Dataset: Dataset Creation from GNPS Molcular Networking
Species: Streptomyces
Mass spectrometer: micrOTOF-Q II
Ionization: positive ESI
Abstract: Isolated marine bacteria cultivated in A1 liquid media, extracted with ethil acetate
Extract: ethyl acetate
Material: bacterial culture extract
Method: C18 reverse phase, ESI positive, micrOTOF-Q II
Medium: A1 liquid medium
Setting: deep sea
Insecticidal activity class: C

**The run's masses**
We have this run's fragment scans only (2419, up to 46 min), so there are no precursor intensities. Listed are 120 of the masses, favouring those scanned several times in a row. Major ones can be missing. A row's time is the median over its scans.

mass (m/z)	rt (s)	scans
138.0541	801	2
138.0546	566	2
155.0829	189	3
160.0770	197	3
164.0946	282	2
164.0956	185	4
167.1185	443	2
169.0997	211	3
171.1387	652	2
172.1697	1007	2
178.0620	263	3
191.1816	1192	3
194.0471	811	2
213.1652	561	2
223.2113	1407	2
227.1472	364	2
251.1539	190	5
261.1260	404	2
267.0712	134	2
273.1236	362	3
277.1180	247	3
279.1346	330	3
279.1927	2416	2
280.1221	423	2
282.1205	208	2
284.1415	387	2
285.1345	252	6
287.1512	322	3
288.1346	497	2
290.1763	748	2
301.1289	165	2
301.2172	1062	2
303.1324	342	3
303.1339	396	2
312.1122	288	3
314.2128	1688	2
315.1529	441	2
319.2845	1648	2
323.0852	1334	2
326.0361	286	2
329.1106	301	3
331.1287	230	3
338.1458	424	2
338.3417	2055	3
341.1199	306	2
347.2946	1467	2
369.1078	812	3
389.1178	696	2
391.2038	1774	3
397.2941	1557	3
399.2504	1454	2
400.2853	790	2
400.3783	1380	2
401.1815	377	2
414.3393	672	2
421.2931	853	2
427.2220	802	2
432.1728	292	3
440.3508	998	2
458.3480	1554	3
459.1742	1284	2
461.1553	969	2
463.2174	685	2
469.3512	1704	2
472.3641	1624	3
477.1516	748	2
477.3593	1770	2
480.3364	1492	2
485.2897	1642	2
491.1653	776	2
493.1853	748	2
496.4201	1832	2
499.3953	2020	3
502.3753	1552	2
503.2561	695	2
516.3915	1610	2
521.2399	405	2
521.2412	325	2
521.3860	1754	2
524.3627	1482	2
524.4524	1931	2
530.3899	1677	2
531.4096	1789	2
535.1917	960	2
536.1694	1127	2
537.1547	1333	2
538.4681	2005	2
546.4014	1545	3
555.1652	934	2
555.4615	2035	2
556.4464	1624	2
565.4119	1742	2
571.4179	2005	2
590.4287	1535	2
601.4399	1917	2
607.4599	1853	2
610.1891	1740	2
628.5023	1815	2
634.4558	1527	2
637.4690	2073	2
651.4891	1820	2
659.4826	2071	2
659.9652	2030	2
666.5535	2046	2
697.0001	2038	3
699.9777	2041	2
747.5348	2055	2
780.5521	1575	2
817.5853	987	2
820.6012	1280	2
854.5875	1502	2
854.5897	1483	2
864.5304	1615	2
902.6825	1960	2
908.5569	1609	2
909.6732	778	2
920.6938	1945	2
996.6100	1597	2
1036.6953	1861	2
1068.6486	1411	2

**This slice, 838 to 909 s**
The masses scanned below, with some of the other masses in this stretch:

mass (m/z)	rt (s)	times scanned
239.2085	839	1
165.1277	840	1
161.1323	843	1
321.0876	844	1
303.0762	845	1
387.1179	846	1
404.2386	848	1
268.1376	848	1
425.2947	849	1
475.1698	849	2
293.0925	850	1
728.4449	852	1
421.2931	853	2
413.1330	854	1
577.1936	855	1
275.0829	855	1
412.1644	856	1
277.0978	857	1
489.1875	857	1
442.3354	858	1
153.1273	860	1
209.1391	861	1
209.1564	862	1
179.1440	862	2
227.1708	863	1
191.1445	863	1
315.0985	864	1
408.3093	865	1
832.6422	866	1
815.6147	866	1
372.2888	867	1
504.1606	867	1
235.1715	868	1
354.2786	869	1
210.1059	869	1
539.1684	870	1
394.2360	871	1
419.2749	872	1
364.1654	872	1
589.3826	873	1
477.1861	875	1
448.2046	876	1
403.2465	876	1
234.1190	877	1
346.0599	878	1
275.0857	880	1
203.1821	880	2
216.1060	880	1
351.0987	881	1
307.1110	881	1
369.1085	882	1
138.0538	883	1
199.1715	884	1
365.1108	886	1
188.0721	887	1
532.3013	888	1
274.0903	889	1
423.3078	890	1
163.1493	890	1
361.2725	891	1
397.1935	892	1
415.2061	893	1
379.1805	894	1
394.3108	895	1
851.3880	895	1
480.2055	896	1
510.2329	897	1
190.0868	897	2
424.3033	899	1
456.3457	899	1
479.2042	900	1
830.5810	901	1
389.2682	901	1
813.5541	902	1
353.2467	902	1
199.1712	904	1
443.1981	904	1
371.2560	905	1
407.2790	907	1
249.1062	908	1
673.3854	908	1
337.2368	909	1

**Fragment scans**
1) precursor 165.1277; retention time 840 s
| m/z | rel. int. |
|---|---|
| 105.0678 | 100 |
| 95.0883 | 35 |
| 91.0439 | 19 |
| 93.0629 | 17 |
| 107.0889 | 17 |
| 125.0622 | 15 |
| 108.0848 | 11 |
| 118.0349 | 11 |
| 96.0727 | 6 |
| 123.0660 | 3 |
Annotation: Ion C11H17O+, likely [M+H]+ of C11H16O; structure open. Some main peaks are unassigned, so the spectrum may be mixed.

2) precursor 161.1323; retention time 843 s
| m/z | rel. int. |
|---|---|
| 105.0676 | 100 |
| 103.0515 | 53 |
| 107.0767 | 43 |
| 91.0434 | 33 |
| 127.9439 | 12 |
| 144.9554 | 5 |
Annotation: Ion formula probably C12H17+. Some main peaks are unassigned, so the spectrum may be mixed.

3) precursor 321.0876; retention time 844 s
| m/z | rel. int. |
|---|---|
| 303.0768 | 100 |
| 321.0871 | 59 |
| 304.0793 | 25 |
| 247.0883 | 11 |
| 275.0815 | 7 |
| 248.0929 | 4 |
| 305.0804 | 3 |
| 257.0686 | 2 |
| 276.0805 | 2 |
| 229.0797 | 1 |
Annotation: Ion C18H13N2O4+, likely [M+H]+ of C18H12N2O4; structure open.
Peak formulas, by exact mass: 247.0883 C16H11N2O+ (C2H2O3 lost); 275.0815 C17H11N2O2+ (CH2O2 lost); 303.0768 C18H11N2O3+ (H2O lost); 321.0871 C18H13N2O4+ (precursor)

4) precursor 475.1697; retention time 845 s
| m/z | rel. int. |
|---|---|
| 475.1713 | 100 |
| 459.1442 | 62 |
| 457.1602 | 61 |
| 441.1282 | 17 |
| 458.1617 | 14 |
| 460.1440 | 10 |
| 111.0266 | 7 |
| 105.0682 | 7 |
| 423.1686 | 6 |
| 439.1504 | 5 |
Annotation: Neutral losses: H2O to 457.1602. Formula candidates: C21H28N2NaO9+ 0.76; C27H27N2O4S+ 0.19. The first would be C21H28N2O9 as [M+Na]+. If C21H28N2NaO9+: fragments: 457.1602 C21H26N2NaO8+, 111.0266 C2H7O5+.

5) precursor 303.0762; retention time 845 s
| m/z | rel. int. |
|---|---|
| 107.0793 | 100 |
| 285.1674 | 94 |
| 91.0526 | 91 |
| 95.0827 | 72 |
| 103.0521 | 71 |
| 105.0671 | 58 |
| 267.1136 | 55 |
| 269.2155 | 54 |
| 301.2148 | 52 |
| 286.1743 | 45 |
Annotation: Ion formula C18H11N2O3+; adduct and structure open. This ion alone may not settle the call. Some main peaks are unassigned, so the spectrum may be mixed.

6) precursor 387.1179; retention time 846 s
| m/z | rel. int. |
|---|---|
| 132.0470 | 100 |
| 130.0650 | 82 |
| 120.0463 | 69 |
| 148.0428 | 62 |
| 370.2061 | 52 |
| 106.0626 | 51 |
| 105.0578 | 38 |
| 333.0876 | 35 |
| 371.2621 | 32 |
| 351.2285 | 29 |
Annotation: Neutral losses: 3 H2O to 333.0876.

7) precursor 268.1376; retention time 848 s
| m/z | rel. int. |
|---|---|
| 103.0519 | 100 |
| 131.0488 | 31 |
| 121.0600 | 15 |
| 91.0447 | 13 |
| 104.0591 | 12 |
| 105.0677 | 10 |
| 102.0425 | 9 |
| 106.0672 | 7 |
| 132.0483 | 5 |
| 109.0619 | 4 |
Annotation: Formula candidates: C14H22NO2S+ 0.28.

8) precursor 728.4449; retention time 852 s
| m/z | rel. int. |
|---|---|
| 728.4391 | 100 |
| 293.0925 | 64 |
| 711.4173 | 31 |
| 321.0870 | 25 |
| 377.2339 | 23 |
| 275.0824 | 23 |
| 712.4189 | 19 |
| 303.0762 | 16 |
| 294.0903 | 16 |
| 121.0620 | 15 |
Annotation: Neutral losses: NH3 to 711.4173. Formula candidates: C40H62N3O9+ 0.09.

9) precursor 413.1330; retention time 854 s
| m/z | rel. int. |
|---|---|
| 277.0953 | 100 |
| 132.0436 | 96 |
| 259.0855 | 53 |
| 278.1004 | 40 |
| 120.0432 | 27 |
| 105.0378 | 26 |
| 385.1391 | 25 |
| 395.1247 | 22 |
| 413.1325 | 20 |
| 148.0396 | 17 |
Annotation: Neutral losses: CO to 385.1391. Formula candidates: C19H23F2N2O4S+ 0.90. The first would be C19H22F2N2O4S as [M+H]+. If C19H23F2N2O4S+: fragments: 395.1247 C19H21F2N2O3S+, 385.1391 C18H23F2N2O3S+.

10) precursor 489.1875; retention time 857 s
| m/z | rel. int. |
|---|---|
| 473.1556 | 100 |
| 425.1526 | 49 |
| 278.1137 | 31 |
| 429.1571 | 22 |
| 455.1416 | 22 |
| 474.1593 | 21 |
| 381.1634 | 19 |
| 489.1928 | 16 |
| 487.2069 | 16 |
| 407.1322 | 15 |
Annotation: Formula candidates: C24H29N2O9+ 0.08.

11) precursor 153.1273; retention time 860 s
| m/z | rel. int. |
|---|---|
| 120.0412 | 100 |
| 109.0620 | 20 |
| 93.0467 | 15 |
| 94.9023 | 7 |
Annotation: Ion formula probably C10H17O+. Some main peaks are unassigned, so the spectrum may be mixed.

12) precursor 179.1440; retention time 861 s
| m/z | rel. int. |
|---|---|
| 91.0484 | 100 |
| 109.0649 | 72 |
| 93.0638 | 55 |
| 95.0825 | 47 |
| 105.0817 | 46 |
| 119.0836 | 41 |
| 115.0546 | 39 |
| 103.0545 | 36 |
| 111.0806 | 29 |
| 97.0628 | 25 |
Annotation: Neutral losses: C5H8 to 111.0806.

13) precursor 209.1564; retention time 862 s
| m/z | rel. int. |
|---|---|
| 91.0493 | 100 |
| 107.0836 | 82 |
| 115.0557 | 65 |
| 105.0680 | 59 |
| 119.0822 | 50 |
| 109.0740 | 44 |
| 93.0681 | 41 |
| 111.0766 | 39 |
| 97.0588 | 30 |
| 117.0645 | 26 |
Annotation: Unknown.

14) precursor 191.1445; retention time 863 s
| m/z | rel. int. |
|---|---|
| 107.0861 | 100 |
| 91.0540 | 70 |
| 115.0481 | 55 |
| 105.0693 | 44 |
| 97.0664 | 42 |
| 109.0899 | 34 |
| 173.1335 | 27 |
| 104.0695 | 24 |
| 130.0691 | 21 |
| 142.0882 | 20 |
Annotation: Neutral losses: H2O to 173.1335. Small ions: 107.0861 C8H11+.

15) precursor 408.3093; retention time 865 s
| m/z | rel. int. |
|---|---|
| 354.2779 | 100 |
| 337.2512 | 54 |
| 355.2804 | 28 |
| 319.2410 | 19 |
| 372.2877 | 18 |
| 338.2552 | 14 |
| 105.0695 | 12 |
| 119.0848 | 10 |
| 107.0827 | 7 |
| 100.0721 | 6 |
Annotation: Ion formula C24H42NO4+; adduct and structure open. Likely class: Steroids and steroid derivatives.
Peak formulas, by exact mass: 105.0695 C8H9+; 119.0848 C9H11+; 319.2410 C24H31+; 337.2512 C24H33O+; 354.2779 C24H36NO+ (3 H2O lost); 372.2877 C24H38NO2+ (2 H2O lost)

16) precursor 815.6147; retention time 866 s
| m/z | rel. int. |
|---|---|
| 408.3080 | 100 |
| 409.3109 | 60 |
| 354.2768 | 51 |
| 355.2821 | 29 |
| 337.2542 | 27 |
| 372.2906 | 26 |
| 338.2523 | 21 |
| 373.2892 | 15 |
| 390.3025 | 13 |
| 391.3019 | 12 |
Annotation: Ion formula C48H83N2O8+; adduct and structure open.
Peak formulas, by exact mass: 338.2523 C16H36NO6+; 354.2768 C24H36NO+; 355.2821 C21H39O4+; 372.2906 C24H38NO2+; 408.3080 C24H42NO4+

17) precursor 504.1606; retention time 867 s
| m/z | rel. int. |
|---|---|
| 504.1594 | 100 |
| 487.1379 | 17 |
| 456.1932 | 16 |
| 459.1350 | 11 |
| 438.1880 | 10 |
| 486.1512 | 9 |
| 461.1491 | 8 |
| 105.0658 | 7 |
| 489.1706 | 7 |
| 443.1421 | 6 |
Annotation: Neutral losses: H2O to 486.1512, HNCO to 461.1491, CH3NO to 459.1350. Formula candidates: C20H30N3O10S+ 0.12.

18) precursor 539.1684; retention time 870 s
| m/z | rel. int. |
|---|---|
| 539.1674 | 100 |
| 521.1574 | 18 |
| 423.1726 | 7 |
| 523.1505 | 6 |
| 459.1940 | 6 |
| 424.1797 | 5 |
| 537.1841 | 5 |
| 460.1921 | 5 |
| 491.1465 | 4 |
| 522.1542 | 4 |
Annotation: Neutral losses: H2O to 521.1574. Formula candidates: C24H31N2O10S+ 0.18.

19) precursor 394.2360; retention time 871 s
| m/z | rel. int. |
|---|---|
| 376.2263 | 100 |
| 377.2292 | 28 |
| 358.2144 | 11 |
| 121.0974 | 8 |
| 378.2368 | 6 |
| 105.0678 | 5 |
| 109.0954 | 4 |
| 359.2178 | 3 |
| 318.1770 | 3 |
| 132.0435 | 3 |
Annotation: Neutral losses: H2O to 376.2263, 2 H2O to 358.2144. Formula candidates: C17H36N3O5S+ 0.09.

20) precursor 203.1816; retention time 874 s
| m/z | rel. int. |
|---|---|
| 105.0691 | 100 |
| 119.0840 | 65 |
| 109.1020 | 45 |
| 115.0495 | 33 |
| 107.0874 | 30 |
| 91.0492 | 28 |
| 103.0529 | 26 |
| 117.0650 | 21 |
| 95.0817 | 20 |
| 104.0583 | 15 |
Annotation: Small ions: 109.1020 C8H13+. Formula candidates: C15H23+ 0.33.

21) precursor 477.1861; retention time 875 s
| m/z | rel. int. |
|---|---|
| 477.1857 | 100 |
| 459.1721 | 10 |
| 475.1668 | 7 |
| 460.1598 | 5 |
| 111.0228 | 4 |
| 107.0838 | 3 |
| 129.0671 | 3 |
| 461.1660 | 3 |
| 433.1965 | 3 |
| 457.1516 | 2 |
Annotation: Neutral losses: NH3 to 460.1598, H2O to 459.1721, CO2 to 433.1965. Formula candidates: C27H29N2O4S+ 0.21; C24H33N2O4S2+ 0.09.

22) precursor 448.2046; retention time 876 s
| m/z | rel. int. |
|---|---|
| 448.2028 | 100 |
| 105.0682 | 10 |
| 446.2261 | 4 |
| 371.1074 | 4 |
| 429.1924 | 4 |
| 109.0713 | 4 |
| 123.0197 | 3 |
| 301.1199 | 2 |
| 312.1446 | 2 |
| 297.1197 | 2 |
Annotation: No annotation.

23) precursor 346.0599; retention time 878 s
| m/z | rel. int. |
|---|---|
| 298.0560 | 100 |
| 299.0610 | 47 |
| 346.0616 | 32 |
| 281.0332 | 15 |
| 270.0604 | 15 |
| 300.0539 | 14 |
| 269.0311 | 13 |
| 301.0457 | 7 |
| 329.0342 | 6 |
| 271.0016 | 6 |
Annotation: Neutral losses: CH2O2 to 300.0539, CH4S to 298.0560.

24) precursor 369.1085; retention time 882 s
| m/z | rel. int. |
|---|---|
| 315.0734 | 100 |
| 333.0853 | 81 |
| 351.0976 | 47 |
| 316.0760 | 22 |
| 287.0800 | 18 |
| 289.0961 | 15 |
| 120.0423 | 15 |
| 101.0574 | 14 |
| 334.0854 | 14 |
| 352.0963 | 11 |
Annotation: Ion C19H17N2O6+, likely [M+H]+ of C19H16N2O6; structure open.
Peak formulas, by exact mass: 101.0574 C5H9O2+; 120.0423 C7H6NO+; 287.0800 C18H11N2O2+; 289.0961 C18H13N2O2+ (CH4O4 lost); 315.0734 C19H11N2O3+ (3 H2O lost); 333.0853 C19H13N2O4+ (2 H2O lost); 351.0976 C19H15N2O5+ (H2O lost)

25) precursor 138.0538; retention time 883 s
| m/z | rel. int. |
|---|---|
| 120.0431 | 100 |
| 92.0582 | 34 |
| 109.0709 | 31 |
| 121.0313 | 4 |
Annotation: Ion formula probably C7H8NO2+.
Peak formulas, by exact mass: 120.0431 C7H6NO+ (H2O lost)

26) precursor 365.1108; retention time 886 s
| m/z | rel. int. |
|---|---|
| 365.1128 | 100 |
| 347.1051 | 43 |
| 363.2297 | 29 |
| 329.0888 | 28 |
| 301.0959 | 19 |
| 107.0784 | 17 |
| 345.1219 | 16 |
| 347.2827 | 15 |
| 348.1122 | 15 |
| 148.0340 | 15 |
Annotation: Neutral losses: 2 H2O to 329.0888, CH2O2 + H2O to 301.0959.

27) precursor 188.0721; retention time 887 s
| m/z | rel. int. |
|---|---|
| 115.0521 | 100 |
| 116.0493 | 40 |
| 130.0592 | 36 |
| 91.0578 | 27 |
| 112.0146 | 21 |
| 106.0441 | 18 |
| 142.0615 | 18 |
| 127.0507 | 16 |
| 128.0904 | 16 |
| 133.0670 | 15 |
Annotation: Ion formula probably C11H10NO2+. Some main peaks are unassigned, so the spectrum may be mixed.

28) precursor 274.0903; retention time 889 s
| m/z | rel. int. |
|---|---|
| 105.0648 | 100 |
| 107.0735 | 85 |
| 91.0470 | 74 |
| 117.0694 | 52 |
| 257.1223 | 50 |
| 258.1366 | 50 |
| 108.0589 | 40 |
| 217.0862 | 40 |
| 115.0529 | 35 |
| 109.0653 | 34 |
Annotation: Unknown.

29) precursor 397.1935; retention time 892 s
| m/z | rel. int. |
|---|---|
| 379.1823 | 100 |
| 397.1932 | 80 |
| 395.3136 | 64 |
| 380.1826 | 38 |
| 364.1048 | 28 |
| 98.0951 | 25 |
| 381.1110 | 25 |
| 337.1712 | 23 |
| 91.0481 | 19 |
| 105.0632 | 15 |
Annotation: Neutral losses: H2O to 379.1823, C2H4O2 to 337.1712. Small ions: 98.0951 C6H12N+.

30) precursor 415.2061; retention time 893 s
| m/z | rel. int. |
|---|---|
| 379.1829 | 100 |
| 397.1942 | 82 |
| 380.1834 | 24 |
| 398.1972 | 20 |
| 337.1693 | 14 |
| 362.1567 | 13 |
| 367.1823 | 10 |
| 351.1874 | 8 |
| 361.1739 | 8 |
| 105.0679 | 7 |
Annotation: Neutral losses: H2O to 397.1942, 2 H2O to 379.1829.

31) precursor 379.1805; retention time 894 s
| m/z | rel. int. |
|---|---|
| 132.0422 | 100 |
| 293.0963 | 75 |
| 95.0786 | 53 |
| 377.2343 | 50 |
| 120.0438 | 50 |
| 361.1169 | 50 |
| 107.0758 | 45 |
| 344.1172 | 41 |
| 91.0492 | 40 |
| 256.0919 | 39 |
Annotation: Unknown.

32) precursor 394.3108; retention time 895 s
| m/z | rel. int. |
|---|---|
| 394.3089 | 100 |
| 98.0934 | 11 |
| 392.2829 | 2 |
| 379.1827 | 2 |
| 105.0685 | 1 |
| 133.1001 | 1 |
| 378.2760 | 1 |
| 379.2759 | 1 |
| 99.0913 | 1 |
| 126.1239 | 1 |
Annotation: Ion formula C27H40NO+; adduct and structure open.

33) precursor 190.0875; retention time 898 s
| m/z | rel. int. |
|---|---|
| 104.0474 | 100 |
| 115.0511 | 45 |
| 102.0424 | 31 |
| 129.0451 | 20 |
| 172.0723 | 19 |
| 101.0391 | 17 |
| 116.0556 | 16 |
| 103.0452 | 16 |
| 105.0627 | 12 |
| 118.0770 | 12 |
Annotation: Ion formula probably C11H12NO2+. Some main peaks are unassigned, so the spectrum may be mixed.

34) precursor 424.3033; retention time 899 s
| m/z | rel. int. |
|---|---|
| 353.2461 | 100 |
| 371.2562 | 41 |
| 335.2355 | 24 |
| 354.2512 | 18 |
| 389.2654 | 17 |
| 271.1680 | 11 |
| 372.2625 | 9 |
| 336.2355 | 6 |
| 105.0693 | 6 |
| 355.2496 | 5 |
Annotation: Likely 7-Ketodeoxycholic acid, CC(CCC(=O)O)C1CCC2C3C(=O)CC4CC(O)CCC4(C)C3CC(O)C12C or a close isomer (C24H38O5, [M+NH4]+). Likely class: Steroids and steroid derivatives.
Ranked candidates for C24H38O5 [M+NH4]+: 7-Ketodeoxycholic acid, CC(CCC(=O)O)C1CCC2C3C(=O)CC4CC(O)CCC4(C)C3CC(O)C12C 47%; something else 53%
Peak formulas, by exact mass: 105.0693 C8H9+; 335.2355 C24H31O+; 353.2461 C24H33O2+; 371.2562 C24H35O3+ (2 H2O + NH3 lost); 389.2654 C24H37O4+ (H2O + NH3 lost)

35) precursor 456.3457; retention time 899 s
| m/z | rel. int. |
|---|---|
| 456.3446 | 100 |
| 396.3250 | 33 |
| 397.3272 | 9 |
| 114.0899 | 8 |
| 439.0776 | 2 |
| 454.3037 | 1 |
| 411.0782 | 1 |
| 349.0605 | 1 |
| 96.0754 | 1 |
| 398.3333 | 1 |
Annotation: Ion formula probably C29H46NO3+.
Peak formulas, by exact mass: 114.0899 C6H12NO+; 396.3250 C27H42NO+ (C2H4O2 lost); 456.3446 C29H46NO3+ (precursor)

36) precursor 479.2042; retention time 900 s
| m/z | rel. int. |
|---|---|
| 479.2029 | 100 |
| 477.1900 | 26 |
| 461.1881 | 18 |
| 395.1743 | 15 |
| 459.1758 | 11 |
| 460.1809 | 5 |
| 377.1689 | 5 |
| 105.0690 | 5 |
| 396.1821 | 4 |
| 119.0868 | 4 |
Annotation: Neutral losses: H2O to 461.1881. Formula candidates: C23H31N2O9+ 0.22; C24H35N2O4S2+ 0.18.

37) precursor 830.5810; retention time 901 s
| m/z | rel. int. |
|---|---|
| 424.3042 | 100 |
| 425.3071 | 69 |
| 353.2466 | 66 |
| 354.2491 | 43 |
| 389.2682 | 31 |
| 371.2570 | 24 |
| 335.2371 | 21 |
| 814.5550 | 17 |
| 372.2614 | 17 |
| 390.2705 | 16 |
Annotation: Ion formula probably C48H80NO10+. This ion alone may not settle the call.
Peak formulas, by exact mass: 335.2371 C24H31O+; 353.2466 C24H33O2+; 354.2491 C16H36NO7+; 371.2570 C24H35O3+; 389.2682 C24H37O4+; 424.3042 C24H42NO5+

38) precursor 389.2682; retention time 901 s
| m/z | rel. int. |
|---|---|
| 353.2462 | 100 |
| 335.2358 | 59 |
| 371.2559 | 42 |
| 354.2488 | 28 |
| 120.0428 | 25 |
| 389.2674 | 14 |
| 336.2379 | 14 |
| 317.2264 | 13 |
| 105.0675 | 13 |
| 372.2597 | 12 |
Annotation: Appears at about the same time as scan 34, and the two masses fit one molecule, C24H38O5, as [M+NH4]+ there and [M+H-H2O]+ here. So this ion is probably C24H37O4+.
Peak formulas, by exact mass: 105.0675 C8H9+; 317.2264 C24H29+; 335.2358 C24H31O+ (3 H2O lost); 353.2462 C24H33O2+ (2 H2O lost); 371.2559 C24H35O3+ (H2O lost); 389.2674 C24H37O4+ (precursor)

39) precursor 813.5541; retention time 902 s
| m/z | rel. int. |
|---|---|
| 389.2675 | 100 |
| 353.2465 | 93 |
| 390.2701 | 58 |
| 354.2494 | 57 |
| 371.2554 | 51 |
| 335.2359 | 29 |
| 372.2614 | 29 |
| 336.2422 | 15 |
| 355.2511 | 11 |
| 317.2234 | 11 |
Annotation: Ion formula C48H77O10+; adduct and structure open. Likely class: Steroids and steroid derivatives.
Peak formulas, by exact mass: 317.2234 C24H29+; 335.2359 C24H31O+; 353.2465 C24H33O2+; 371.2554 C24H35O3+; 389.2675 C24H37O4+

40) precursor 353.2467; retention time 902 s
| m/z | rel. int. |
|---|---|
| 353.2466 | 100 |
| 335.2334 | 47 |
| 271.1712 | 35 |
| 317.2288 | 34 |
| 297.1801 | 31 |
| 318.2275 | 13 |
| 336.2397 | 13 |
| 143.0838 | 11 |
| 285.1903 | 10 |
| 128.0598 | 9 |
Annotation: Ion formula C24H33O2+; adduct and structure open.
Peak formulas, by exact mass: 143.0838 C11H11+; 271.1712 C18H23O2+ (C6H10 lost); 297.1801 C20H25O2+ (C4H8 lost); 335.2334 C24H31O+ (H2O lost); 353.2466 C24H33O2+ (precursor)

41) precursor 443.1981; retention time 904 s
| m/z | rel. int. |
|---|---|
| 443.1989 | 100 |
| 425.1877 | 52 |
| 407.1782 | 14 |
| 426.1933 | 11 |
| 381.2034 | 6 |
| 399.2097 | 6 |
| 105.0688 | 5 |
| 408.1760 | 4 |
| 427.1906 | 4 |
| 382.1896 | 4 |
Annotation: Neutral losses: H2O to 425.1877, 2 H2O to 407.1782, CO2 to 399.2097. Formula candidates: C24H31N2O4S+ 0.10.

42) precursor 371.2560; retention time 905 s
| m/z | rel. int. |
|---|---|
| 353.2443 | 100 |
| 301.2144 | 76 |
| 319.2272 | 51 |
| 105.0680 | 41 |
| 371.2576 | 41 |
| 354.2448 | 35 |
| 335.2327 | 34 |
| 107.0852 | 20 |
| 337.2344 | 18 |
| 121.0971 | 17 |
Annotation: Ion formula C24H35O3+; adduct and structure open. This scan alone may not settle the call.
Ranked candidates: 3-oxochola-4,6-dien-24-oate, CC(CCC(=O)O)C1CCC2C3C=CC4=CC(=O)CCC4(C)C3CCC12C as [M+H]+ 25%; 3,12-Diketocholanic acid, CC(CCC(=O)O)C1CCC2C3CCC4CC(=O)CCC4(C)C3CC(=O)C12C as [M+H-H2O]+ 4%; something else 71%
Peak formulas, by exact mass: 105.0680 C8H9+; 107.0852 C8H11+; 301.2144 C20H29O2+ (C4H6O lost); 319.2272 C20H31O3+ (C4H4 lost); 335.2327 C24H31O+ (2 H2O lost); 353.2443 C24H33O2+ (H2O lost); 371.2576 C24H35O3+ (precursor)

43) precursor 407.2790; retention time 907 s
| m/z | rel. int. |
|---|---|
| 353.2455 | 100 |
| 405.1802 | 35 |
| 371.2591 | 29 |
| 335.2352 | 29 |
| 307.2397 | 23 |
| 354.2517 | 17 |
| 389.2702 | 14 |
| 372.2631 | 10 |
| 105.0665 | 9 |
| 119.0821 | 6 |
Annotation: [M+H]+ of C24H38O5; best candidate, uncertain: 3-alpha-7-beta-12-keto, CC(CCC(=O)O)C1CCC2C3C(O)CC4CC(O)CCC4(C)C3CC(=O)C12C. Likely class: Steroids and steroid derivatives.
Ranked candidates for C24H38O5 [M+H]+: 3-alpha-7-beta-12-keto, CC(CCC(=O)O)C1CCC2C3C(O)CC4CC(O)CCC4(C)C3CC(=O)C12C 60%; 3alpha,12beta-Dihydroxy-11-oxo-5beta-cholan-24-oic Acid, CC(CCC(=O)O)C1CCC2C3CCC4CC(O)CCC4(C)C3C(=O)C(O)C12C 4%; 3alpha,9alpha-Dihydroxy-11-oxo-5beta-cholan-24-oic Acid, CC(CCC(=O)O)C1CCC2C3CCC4CC(O)CCC4(C)C3(O)C(=O)CC12C 3%; CC(CCC(=O)O)C1CCC2C3C(O)C(=O)C4CC(O)CCC4(C)C3CCC12C 3%; something else 30%
Peak formulas, by exact mass: 307.2397 C23H31+; 335.2352 C24H31O+; 353.2455 C24H33O2+ (3 H2O lost); 371.2591 C24H35O3+ (2 H2O lost); 389.2702 C24H37O4+ (H2O lost)

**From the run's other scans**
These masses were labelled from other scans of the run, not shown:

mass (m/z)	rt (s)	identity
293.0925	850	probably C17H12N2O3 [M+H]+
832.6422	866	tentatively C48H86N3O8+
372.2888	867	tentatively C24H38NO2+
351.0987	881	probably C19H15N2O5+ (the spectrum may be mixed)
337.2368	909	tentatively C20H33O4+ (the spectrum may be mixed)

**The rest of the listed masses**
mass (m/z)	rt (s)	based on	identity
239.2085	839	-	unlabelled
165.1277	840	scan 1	probably C11H16O [M+H]+ (the spectrum may be mixed)
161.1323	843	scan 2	tentatively C12H17+ (the spectrum may be mixed)
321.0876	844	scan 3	probably C18H12N2O4 [M+H]+
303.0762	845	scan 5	probably C18H11N2O3+ (the spectrum may be mixed)
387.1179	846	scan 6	unlabelled
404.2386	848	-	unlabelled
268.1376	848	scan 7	unlabelled
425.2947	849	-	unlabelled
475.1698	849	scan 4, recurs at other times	unlabelled (perhaps background, or a peak's tail)
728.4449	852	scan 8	unlabelled
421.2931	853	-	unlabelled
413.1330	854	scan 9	unlabelled
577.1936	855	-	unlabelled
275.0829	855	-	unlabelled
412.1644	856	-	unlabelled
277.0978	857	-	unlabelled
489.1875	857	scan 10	unlabelled
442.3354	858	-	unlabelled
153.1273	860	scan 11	tentatively C10H17O+ (the spectrum may be mixed)
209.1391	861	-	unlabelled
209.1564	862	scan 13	unlabelled
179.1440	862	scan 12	unlabelled
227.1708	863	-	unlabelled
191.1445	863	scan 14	unlabelled
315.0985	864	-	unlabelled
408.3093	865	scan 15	C24H42NO4+
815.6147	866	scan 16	C48H83N2O8+
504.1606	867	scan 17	unlabelled
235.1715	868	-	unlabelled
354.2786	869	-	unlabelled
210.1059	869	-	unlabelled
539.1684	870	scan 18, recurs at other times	unlabelled (perhaps background, or a peak's tail)
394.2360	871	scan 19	unlabelled
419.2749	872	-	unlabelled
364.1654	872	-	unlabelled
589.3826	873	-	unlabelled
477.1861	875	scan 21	unlabelled
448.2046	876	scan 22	unlabelled
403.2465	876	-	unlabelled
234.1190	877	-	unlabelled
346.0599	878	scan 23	unlabelled
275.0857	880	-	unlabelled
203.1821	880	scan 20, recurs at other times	unlabelled (perhaps background, or a peak's tail)
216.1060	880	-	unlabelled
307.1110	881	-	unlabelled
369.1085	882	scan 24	probably C19H16N2O6 [M+H]+
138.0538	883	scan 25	tentatively C7H8NO2+
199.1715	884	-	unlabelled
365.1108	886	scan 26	unlabelled
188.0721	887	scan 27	tentatively C11H10NO2+ (the spectrum may be mixed)
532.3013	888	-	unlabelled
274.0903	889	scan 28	unlabelled
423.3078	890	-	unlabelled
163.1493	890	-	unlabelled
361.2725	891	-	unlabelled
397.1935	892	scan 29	unlabelled
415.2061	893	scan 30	unlabelled
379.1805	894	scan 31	unlabelled
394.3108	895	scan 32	probably C27H40NO+
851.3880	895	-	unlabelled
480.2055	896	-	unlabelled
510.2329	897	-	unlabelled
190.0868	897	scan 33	tentatively C11H12NO2+ (the spectrum may be mixed)
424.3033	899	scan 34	likely 7-Ketodeoxycholic acid or an isomer, C24H38O5 [M+NH4]+
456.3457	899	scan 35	tentatively C29H46NO3+
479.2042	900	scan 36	unlabelled
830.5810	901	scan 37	tentatively C48H80NO10+
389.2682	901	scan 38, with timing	probably [M+H-H2O]+ of the molecule that gives 424.3033 (likely 7-Ketodeoxycholic acid or an isomer)
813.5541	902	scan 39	C48H77O10+
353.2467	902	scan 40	C24H33O2+
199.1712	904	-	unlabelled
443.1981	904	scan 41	unlabelled
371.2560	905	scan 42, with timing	probably [M+H-2H2O]+ of the molecule that gives 407.2790 (tentatively 3-alpha-7-beta-12-keto)
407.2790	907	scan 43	tentatively 3-alpha-7-beta-12-keto, C24H38O5 [M+H]+
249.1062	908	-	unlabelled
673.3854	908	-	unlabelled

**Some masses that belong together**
- At 899 s, 2 masses probably come from one molecule, likely 7-Ketodeoxycholic acid or an isomer (C24H38O5): 424.3033 [M+NH4]+ and 389.2682 [M+H-H2O]+.
- At 907 s, 2 masses probably come from one molecule, tentatively 3-alpha-7-beta-12-keto (C24H38O5): 407.2790 [M+H]+ and 371.2560 [M+H-2H2O]+.